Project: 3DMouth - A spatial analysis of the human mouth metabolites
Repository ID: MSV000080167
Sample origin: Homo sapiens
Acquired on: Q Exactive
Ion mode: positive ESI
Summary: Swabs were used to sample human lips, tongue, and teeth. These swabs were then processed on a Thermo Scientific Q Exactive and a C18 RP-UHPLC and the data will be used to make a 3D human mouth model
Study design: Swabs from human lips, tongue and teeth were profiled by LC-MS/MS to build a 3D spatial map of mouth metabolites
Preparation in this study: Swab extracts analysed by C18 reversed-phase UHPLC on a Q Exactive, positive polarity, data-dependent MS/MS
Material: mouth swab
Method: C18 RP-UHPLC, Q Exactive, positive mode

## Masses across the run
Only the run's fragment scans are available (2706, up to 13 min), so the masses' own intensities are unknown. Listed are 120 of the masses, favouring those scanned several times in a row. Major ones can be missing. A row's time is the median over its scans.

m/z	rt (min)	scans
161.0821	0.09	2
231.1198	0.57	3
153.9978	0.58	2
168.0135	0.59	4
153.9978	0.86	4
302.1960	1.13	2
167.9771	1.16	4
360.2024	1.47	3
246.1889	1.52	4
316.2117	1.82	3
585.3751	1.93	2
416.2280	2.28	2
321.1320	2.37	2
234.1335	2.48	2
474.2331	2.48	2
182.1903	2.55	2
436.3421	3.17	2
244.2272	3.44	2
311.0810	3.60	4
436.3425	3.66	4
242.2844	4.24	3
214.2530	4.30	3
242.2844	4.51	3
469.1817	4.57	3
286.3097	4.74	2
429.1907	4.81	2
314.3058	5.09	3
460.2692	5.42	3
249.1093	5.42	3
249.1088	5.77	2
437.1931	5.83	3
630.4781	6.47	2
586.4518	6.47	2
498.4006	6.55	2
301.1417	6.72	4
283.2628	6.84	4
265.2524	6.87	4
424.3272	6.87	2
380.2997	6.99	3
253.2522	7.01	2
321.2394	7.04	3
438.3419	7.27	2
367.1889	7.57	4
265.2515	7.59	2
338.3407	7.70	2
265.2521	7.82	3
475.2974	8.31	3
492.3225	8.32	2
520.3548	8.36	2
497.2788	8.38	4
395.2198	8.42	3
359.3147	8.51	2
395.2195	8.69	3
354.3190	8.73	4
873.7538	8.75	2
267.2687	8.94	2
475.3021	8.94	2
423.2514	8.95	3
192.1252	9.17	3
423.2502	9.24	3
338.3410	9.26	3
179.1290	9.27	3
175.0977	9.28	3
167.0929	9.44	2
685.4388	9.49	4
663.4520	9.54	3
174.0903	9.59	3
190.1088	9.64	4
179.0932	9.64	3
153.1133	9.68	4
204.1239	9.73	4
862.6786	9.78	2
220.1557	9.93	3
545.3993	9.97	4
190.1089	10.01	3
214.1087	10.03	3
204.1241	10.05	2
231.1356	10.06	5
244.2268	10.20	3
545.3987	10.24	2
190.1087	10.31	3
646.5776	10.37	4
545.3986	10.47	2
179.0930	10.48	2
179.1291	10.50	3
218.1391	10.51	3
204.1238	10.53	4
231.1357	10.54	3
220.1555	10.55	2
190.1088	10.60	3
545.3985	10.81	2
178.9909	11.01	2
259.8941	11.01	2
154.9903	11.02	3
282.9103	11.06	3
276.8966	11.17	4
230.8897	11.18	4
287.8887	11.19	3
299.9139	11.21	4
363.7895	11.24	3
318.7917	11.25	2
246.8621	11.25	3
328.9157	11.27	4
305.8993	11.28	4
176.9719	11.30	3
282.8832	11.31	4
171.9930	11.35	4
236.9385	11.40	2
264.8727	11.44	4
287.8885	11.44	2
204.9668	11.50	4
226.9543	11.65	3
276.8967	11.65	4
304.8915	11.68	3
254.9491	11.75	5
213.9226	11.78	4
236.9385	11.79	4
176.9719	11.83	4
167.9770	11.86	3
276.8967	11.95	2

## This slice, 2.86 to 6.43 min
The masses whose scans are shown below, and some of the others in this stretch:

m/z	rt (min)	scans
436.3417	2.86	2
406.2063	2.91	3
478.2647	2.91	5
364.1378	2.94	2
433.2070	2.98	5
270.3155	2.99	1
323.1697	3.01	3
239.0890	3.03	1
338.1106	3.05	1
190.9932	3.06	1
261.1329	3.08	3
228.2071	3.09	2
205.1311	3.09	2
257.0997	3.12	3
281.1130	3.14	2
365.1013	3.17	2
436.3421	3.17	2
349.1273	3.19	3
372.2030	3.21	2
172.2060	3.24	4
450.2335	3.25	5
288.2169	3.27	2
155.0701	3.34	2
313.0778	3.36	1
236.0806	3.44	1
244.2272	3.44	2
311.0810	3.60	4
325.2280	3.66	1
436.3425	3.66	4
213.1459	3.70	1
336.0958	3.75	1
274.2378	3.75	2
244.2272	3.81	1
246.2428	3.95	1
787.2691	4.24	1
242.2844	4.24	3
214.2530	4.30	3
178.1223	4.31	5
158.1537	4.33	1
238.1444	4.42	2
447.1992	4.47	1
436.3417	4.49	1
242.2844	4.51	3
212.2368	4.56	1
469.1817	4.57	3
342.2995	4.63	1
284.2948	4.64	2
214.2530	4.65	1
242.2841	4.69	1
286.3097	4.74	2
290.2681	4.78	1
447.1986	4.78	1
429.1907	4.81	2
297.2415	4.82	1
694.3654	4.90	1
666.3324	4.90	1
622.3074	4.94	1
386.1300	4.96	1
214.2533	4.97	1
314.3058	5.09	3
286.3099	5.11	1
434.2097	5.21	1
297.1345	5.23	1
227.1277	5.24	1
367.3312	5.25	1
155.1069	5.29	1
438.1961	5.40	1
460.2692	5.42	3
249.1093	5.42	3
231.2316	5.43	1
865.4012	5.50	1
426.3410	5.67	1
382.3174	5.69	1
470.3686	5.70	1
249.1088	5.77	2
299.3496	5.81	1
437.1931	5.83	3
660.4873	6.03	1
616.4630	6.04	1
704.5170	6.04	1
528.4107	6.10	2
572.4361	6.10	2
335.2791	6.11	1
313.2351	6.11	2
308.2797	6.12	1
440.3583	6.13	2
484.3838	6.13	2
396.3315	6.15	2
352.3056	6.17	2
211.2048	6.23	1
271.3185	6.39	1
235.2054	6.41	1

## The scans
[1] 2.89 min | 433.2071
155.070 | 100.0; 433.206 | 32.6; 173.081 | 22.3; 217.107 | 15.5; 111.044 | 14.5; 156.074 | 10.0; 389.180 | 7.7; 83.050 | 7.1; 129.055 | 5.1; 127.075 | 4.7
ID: [M+H]+ of C20H32O10; best candidate, uncertain: 1,4,7,14,17,20-hexaoxacyclohexacosane-8,13,21,26-tetrone, O=C1CCCCC(=O)OCCOCCOC(=O)CCCCC(=O)OCCOCCO1. Class: Carboxylic acids and derivatives.
Fragment ions:
  433.206 C20H33O10+ precursor
  173.081 C8H13O4+
  129.055 C6H9O3+
  127.075 C7H11O2+
  111.044 C6H7O2+
  83.050 C5H7O+
Ranked candidates for C20H32O10 [M+H]+:
  1,4,7,14,17,20-hexaoxacyclohexacosane-8,13,21,26-tetrone, O=C1CCCCC(=O)OCCOCCOC(=O)CCCCC(=O)OCCOCCO1: 67%
  other: 33%

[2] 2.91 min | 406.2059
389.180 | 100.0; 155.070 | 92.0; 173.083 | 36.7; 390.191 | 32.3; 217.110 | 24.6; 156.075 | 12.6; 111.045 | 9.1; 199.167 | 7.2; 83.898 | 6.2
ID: Losses from the precursor: NH3 to 389.180. Small ions: 111.045 C6H7O2+.

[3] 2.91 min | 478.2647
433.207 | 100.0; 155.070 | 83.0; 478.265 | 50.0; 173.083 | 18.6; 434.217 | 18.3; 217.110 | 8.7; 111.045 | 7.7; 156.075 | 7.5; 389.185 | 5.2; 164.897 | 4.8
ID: Losses from the precursor: C2H7N to 433.207. Small ions: 111.045 C6H7O2+.

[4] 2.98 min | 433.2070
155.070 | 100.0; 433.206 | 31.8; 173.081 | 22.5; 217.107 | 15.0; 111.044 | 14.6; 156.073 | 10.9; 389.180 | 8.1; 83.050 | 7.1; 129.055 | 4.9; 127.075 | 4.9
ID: Best ion formula, uncertain: C20H33O10+. This ion alone may not settle the call.

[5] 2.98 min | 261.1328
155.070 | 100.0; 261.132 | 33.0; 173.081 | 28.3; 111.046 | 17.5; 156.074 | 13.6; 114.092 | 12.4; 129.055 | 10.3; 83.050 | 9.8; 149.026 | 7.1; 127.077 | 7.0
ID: Likely magnesium adduct ion: MgC12H19N3O2+.

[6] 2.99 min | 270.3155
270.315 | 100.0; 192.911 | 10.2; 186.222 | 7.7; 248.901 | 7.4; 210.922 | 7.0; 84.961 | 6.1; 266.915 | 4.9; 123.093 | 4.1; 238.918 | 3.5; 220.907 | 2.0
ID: Best ion formula, uncertain: C18H40N+. A better scan would help confirm this.

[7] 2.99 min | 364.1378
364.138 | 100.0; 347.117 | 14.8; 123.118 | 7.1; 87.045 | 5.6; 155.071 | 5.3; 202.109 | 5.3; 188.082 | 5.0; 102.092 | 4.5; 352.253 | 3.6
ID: Small ions: 123.118 C9H15+, 102.092 C5H12NO+, 87.045 C4H7O2+.

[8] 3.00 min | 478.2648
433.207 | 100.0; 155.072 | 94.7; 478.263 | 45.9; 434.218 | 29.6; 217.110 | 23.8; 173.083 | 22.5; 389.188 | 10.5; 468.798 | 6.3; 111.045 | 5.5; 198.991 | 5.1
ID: Losses from the precursor: C2H7N to 433.207. Small ions: 111.045 C6H7O2+.

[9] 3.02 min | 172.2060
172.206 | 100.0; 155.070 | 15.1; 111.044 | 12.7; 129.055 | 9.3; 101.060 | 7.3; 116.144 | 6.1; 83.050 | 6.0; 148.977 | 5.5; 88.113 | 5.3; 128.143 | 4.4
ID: Best ion formula, uncertain: C11H26N+. This spectrum alone may not be enough to confirm it.

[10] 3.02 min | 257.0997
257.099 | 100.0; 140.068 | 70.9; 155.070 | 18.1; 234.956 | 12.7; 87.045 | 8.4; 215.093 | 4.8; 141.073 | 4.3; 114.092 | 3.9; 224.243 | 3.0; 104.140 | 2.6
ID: Best ion formula, uncertain: C10H18NaO6+. This ion alone may not settle the call.

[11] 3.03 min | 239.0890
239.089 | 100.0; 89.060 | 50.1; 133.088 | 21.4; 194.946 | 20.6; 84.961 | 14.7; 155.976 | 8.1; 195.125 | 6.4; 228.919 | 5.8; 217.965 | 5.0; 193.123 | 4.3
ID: Ion formula C10H16NaO5+; adduct and structure open. This ion alone may not settle the call.

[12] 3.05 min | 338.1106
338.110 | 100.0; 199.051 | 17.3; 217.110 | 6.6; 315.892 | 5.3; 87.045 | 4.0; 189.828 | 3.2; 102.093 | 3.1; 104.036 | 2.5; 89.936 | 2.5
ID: Small ions: 102.093 C5H12NO+, 87.045 C4H7O2+.

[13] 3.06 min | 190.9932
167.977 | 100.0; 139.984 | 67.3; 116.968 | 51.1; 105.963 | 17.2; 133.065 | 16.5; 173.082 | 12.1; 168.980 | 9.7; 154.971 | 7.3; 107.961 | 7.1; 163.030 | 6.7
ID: Likely inorganic or metal-containing ion.

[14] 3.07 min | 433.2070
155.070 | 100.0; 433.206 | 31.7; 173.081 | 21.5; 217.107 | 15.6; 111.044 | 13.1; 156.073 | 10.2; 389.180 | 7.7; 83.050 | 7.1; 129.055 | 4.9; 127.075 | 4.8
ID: Ion formula C20H33O10+; adduct and structure open. This ion alone may not settle the call.

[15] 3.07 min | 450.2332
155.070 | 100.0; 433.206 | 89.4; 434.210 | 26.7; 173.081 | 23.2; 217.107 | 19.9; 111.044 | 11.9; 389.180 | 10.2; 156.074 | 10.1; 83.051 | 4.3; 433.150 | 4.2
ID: Likely 1,4,7,14,17,20-hexaoxacyclohexacosane-8,13,21,26-tetrone, O=C1CCCCC(=O)OCCOCCOC(=O)CCCCC(=O)OCCOCCO1 (C20H32O10, [M+NH4]+). Class: Carboxylic acids and derivatives.
Fragment ions:
  433.206 C20H33O10+ loss of NH3
  173.081 C8H13O4+
  111.044 C6H7O2+
  83.051 C5H7O+
Ranked candidates for C20H32O10 [M+NH4]+:
  1,4,7,14,17,20-hexaoxacyclohexacosane-8,13,21,26-tetrone, O=C1CCCCC(=O)OCCOCCOC(=O)CCCCC(=O)OCCOCCO1: 74%
  other: 26%

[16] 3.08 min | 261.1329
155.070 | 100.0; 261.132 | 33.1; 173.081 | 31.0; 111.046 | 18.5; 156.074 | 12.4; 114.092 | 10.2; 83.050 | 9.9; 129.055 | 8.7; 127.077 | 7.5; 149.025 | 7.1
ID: Likely magnesium adduct ion: MgC12H19N3O2+.

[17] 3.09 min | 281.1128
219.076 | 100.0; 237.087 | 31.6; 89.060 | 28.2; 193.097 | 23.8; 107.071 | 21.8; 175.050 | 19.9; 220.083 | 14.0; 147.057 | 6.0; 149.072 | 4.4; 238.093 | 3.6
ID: Best ion formula, uncertain: C13H17N2O5+. A better scan would help confirm this.
Fragment ions:
  237.087 C11H13N2O4+ loss of C2H4O
  193.097 C10H13N2O2+ loss of C3H4O3
  175.050 C9H7N2O2+ loss of C4H10O3
  149.072 C8H9N2O+ loss of C5H8O4
  147.057 C8H7N2O+ loss of C5H10O4
  107.071 C4H11O3+ loss of C9H6N2O2
  89.060 C4H9O2+ loss of C9H8N2O3
Ranked candidates:
  Cc1ccc(NC(=O)OCCO)cc1NC(=O)OCCO as [M+H-H2O]+: 24%
  C=COC(=O)Nc1cc(NC(=O)OCCO)ccc1C as [M+H]+ (in silico): 3%
  other: 73%

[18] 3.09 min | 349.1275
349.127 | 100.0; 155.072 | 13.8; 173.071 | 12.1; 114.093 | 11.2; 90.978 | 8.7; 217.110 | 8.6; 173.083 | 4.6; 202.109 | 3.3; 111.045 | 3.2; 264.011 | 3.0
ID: Small ions: 114.093 C6H12NO+, 111.045 C6H7O2+.

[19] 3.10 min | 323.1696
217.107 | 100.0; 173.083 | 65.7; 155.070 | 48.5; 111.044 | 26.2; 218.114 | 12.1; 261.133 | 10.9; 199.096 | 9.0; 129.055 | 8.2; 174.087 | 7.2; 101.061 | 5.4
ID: Ion formula C14H27O8+; adduct and structure open.

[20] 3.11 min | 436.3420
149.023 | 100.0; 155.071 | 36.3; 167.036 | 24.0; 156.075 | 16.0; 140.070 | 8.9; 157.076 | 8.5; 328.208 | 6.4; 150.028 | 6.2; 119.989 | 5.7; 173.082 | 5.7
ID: C26H46NO4+; most likely C26H42O4 as [M+NH4]+. No structure assigned. Class: Benzene and substituted derivatives. A better scan would help confirm this.
Fragment ions:
  173.082 C8H13O4+
  149.023 C8H5O3+
Ranked candidates for C26H42O4 [M+NH4]+:
  Dinonyl phthalate, CCCCCCCCCOC(=O)c1ccccc1C(=O)OCCCCCCCCC: 8%
  Octyl decyl phthalate, CCCCCCCCCCOC(=O)c1ccccc1C(=O)OCCCCCCCC: 4%
  1-O-heptyl 2-O-undecyl benzene-1,2-dicarboxylate, CCCCCCCCCCCOC(=O)c1ccccc1C(=O)OCCCCCCC: 3%
  other: 85%

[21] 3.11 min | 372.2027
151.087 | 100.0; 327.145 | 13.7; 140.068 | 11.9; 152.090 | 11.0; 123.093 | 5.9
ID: Losses from the precursor: C2H7N to 327.145. Small ions: 123.093 C7H11N2+.

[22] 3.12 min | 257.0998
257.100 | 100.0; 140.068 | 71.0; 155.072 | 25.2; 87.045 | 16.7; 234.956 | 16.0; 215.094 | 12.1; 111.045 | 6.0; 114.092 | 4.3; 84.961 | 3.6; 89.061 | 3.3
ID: Best ion formula, uncertain: C10H18NaO6+. This ion alone may not settle the call. Much of the strong signal is not assigned to this ion.

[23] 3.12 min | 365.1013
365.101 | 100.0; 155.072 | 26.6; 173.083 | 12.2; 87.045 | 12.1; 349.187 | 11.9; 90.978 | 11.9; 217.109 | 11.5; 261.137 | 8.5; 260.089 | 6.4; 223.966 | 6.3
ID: Best ion formula, uncertain: C19H18NaO6+. A better scan would help confirm this.

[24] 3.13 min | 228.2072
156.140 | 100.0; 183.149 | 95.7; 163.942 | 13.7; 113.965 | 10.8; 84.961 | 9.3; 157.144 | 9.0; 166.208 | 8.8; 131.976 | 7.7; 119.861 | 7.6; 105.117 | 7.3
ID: Best ion formula, uncertain: C12H26N3O+. This spectrum alone may not be enough to confirm it.

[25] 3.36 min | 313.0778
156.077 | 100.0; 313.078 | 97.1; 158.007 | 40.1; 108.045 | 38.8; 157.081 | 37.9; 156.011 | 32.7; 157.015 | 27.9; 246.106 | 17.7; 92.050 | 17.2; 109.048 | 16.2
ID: Small ions: 156.077 C6H10N3O2+, 92.050 C6H6N+.

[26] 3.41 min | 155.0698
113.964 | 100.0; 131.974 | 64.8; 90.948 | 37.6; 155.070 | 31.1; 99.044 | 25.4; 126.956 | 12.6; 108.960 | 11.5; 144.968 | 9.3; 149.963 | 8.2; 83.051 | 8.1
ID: Best ion formula, uncertain: C8H11O3+. This spectrum alone may not be enough to confirm it. Much of the strong signal is not assigned to this ion.

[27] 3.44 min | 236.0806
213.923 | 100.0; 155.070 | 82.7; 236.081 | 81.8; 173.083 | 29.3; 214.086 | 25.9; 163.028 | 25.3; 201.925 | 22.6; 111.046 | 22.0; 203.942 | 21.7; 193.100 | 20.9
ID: Small ions: 111.046 C6H7O2+.

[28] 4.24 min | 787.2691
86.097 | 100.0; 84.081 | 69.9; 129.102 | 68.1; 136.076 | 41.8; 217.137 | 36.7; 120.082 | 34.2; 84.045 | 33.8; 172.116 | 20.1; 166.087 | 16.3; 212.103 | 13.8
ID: Small ions: 86.097 C5H12N+, 84.081 C5H10N+, 84.045 C4H6NO+.

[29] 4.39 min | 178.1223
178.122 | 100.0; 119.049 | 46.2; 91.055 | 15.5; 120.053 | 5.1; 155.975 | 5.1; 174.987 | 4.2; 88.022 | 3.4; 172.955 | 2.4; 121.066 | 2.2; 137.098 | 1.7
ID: Best ion formula, uncertain: C11H16NO+. A better scan would help confirm this.
Fragment ions:
  178.122 C11H16NO+ precursor
  121.066 C8H9O+ loss of C3H7N
  119.049 C8H7O+ loss of C3H9N
  91.055 C7H7+ loss of C4H9NO

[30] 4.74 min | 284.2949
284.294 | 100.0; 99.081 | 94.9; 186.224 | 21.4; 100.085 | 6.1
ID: Ion formula C18H38NO+; adduct and structure open. A better scan would help confirm this.
Fragment ions:
  284.294 C18H38NO+ precursor
  99.081 C6H11O+ loss of C12H27N

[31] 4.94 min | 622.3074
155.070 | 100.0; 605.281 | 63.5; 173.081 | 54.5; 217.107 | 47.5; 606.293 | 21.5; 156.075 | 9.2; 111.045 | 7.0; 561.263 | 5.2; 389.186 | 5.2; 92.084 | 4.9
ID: Best ion formula, uncertain: C28H48NO14+. This ion alone may not settle the call.

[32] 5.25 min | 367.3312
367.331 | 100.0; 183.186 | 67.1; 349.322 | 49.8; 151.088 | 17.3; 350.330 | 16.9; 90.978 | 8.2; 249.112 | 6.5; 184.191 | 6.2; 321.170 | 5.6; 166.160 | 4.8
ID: [M+H]+ of C22H42N2O2; best candidate, uncertain: 1,13-diazacyclotetracosane-2,14-dione, O=C1CCCCCCCCCCNC(=O)CCCCCCCCCCN1.
Fragment ions:
  367.331 C22H43N2O2+ precursor
  349.322 C22H41N2O+ loss of H2O
  183.186 C11H23N2+ loss of C11H20O2
  166.160 C11H20N+
Ranked candidates for C22H42N2O2 [M+H]+:
  1,13-diazacyclotetracosane-2,14-dione, O=C1CCCCCCCCCCNC(=O)CCCCCCCCCCN1: 54%
  other: 46%

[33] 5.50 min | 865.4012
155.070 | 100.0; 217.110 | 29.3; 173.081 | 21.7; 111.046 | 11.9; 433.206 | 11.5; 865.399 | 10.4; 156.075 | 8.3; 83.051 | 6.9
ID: Small ions: 111.046 C6H7O2+, 83.051 C5H7O+.

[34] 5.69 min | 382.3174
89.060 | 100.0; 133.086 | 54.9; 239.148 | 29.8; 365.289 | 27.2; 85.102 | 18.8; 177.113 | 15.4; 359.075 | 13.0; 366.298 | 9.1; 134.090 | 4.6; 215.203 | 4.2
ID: Small ions: 89.060 C4H9O2+, 85.102 C6H13+.

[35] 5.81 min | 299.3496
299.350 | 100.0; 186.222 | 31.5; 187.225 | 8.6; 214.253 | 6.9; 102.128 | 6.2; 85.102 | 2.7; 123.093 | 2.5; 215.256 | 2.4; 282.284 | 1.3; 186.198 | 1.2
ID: Best ion formula, uncertain: C20H44N+. What was isolated is the M+1 isotope of that ion.

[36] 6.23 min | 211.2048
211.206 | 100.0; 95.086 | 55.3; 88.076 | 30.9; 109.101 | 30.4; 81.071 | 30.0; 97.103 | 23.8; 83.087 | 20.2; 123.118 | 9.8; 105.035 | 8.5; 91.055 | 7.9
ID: Small ions: 109.101 C8H13+, 95.086 C7H11+.

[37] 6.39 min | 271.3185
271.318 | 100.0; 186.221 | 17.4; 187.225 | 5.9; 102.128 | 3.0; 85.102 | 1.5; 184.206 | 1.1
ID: Unknown.

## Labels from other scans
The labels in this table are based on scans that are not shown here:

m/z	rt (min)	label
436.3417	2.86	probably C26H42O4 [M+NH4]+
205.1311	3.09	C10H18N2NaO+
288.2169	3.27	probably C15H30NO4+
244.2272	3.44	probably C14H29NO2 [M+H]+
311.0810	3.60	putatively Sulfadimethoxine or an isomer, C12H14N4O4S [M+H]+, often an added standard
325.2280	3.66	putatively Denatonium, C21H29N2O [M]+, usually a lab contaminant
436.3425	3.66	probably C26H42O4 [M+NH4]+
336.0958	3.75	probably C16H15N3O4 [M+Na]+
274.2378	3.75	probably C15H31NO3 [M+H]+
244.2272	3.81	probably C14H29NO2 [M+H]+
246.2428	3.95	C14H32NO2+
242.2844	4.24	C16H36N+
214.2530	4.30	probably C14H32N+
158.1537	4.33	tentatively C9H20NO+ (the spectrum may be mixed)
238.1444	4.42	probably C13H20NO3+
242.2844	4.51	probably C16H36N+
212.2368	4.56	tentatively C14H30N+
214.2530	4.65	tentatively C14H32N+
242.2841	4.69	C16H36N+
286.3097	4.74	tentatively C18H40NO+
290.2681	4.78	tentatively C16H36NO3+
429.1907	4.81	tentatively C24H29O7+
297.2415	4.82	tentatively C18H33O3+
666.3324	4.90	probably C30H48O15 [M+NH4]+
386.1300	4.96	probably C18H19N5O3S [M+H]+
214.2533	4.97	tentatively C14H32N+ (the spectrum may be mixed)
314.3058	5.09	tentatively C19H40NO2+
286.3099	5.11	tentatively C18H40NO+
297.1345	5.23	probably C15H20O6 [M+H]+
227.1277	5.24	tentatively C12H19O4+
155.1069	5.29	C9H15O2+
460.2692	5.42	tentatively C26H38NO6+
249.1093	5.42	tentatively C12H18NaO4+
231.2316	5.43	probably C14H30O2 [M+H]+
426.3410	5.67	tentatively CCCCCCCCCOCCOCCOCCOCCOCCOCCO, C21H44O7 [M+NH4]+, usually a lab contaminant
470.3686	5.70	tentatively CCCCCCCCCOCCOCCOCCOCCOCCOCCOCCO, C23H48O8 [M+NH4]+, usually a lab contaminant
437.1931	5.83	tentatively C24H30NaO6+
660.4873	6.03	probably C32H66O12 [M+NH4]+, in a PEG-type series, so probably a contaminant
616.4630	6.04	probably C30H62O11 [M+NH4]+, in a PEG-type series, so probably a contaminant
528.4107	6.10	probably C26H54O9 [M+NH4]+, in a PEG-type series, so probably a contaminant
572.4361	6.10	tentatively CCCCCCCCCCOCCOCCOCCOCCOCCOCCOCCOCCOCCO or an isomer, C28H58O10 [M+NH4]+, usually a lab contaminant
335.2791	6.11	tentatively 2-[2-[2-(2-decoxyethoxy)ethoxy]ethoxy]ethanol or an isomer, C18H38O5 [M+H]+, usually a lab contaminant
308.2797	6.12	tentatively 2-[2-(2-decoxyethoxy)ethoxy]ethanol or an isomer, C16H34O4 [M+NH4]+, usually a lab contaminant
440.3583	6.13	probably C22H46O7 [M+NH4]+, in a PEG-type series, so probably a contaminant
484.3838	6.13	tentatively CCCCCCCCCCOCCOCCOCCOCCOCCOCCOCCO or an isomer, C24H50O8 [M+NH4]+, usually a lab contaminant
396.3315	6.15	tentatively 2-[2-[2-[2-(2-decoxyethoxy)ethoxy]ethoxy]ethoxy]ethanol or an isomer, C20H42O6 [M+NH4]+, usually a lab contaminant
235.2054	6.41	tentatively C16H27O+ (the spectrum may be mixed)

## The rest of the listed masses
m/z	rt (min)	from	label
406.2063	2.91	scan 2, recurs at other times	no label (perhaps background, or a peak's tail)
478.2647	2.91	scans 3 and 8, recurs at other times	no label (perhaps background, or a peak's tail)
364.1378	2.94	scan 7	no label
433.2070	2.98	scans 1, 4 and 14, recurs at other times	tentatively 1,4,7,14,17,20-hexaoxacyclohexacosane-8,13,21,26-tetrone, C20H32O10 [M+H]+, usually a lab contaminant (perhaps background, or a peak's tail)
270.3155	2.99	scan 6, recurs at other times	tentatively C18H40N+ (perhaps background, or a peak's tail)
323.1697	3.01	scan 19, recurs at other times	probably C14H27O8+ (perhaps background, or a peak's tail)
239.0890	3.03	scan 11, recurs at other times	probably C10H16NaO5+ (perhaps background, or a peak's tail)
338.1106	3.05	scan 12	no label
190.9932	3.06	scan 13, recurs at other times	probably an inorganic or metal-containing ion (perhaps background, or a peak's tail)
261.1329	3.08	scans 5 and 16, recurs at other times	probably a magnesium adduct ion (perhaps background, or a peak's tail)
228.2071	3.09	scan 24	tentatively C12H26N3O+
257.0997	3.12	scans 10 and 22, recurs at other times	tentatively C10H18NaO6+ (perhaps background, or a peak's tail)
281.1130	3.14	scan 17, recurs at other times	tentatively C13H17N2O5+ (perhaps background, or a peak's tail)
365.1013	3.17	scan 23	tentatively C19H18NaO6+
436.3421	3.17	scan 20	probably C26H42O4 [M+NH4]+
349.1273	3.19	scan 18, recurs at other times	no label (perhaps background, or a peak's tail)
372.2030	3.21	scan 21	no label
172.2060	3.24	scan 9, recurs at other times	tentatively C11H26N+ (perhaps background, or a peak's tail)
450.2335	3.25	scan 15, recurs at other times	likely 1,4,7,14,17,20-hexaoxacyclohexacosane-8,13,21,26-tetrone, C20H32O10 [M+NH4]+, usually a lab contaminant (perhaps background, or a peak's tail)
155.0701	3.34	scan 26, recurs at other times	tentatively C8H11O3+ (the spectrum may be mixed) (perhaps background, or a peak's tail)
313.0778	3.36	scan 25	no label
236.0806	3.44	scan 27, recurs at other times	no label (perhaps background, or a peak's tail)
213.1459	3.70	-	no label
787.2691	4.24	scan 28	no label
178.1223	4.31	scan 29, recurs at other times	tentatively C11H16NO+ (perhaps background, or a peak's tail)
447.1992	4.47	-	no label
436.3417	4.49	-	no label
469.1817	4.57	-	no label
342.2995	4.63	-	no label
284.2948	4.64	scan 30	probably C18H38NO+
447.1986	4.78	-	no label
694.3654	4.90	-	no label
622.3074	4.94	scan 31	tentatively C28H48NO14+
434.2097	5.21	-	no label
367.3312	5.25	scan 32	tentatively 1,13-diazacyclotetracosane-2,14-dione, C22H42N2O2 [M+H]+, usually a lab contaminant
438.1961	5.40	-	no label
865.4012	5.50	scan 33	no label
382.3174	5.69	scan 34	no label
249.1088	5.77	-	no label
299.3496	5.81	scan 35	perhaps an isotope peak of C20H44N+
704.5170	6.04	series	likely a PEG-type polymer or detergent, one of a series with steps of C2H4O
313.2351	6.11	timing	probably [M+Na]+ of the molecule that gives 308.2797 (tentatively 2-[2-(2-decoxyethoxy)ethoxy]ethanol or an isomer), usually a lab contaminant
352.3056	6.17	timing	probably [M+NH4]+ of the molecule that gives 335.2791 (C18H38O5), usually a lab contaminant
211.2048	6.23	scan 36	no label
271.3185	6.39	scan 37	no label

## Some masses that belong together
- At 6.11 min, 2 masses probably come from one molecule, tentatively 2-[2-[2-(2-decoxyethoxy)ethoxy]ethoxy]ethanol or an isomer (C18H38O5), usually a lab contaminant: 335.2791 [M+H]+ and 352.3056 [M+NH4]+.
- At 6.12 min, 2 masses probably come from one molecule, tentatively 2-[2-(2-decoxyethoxy)ethoxy]ethanol or an isomer (C16H34O4), usually a lab contaminant: 308.2797 [M+NH4]+ and 313.2351 [M+Na]+.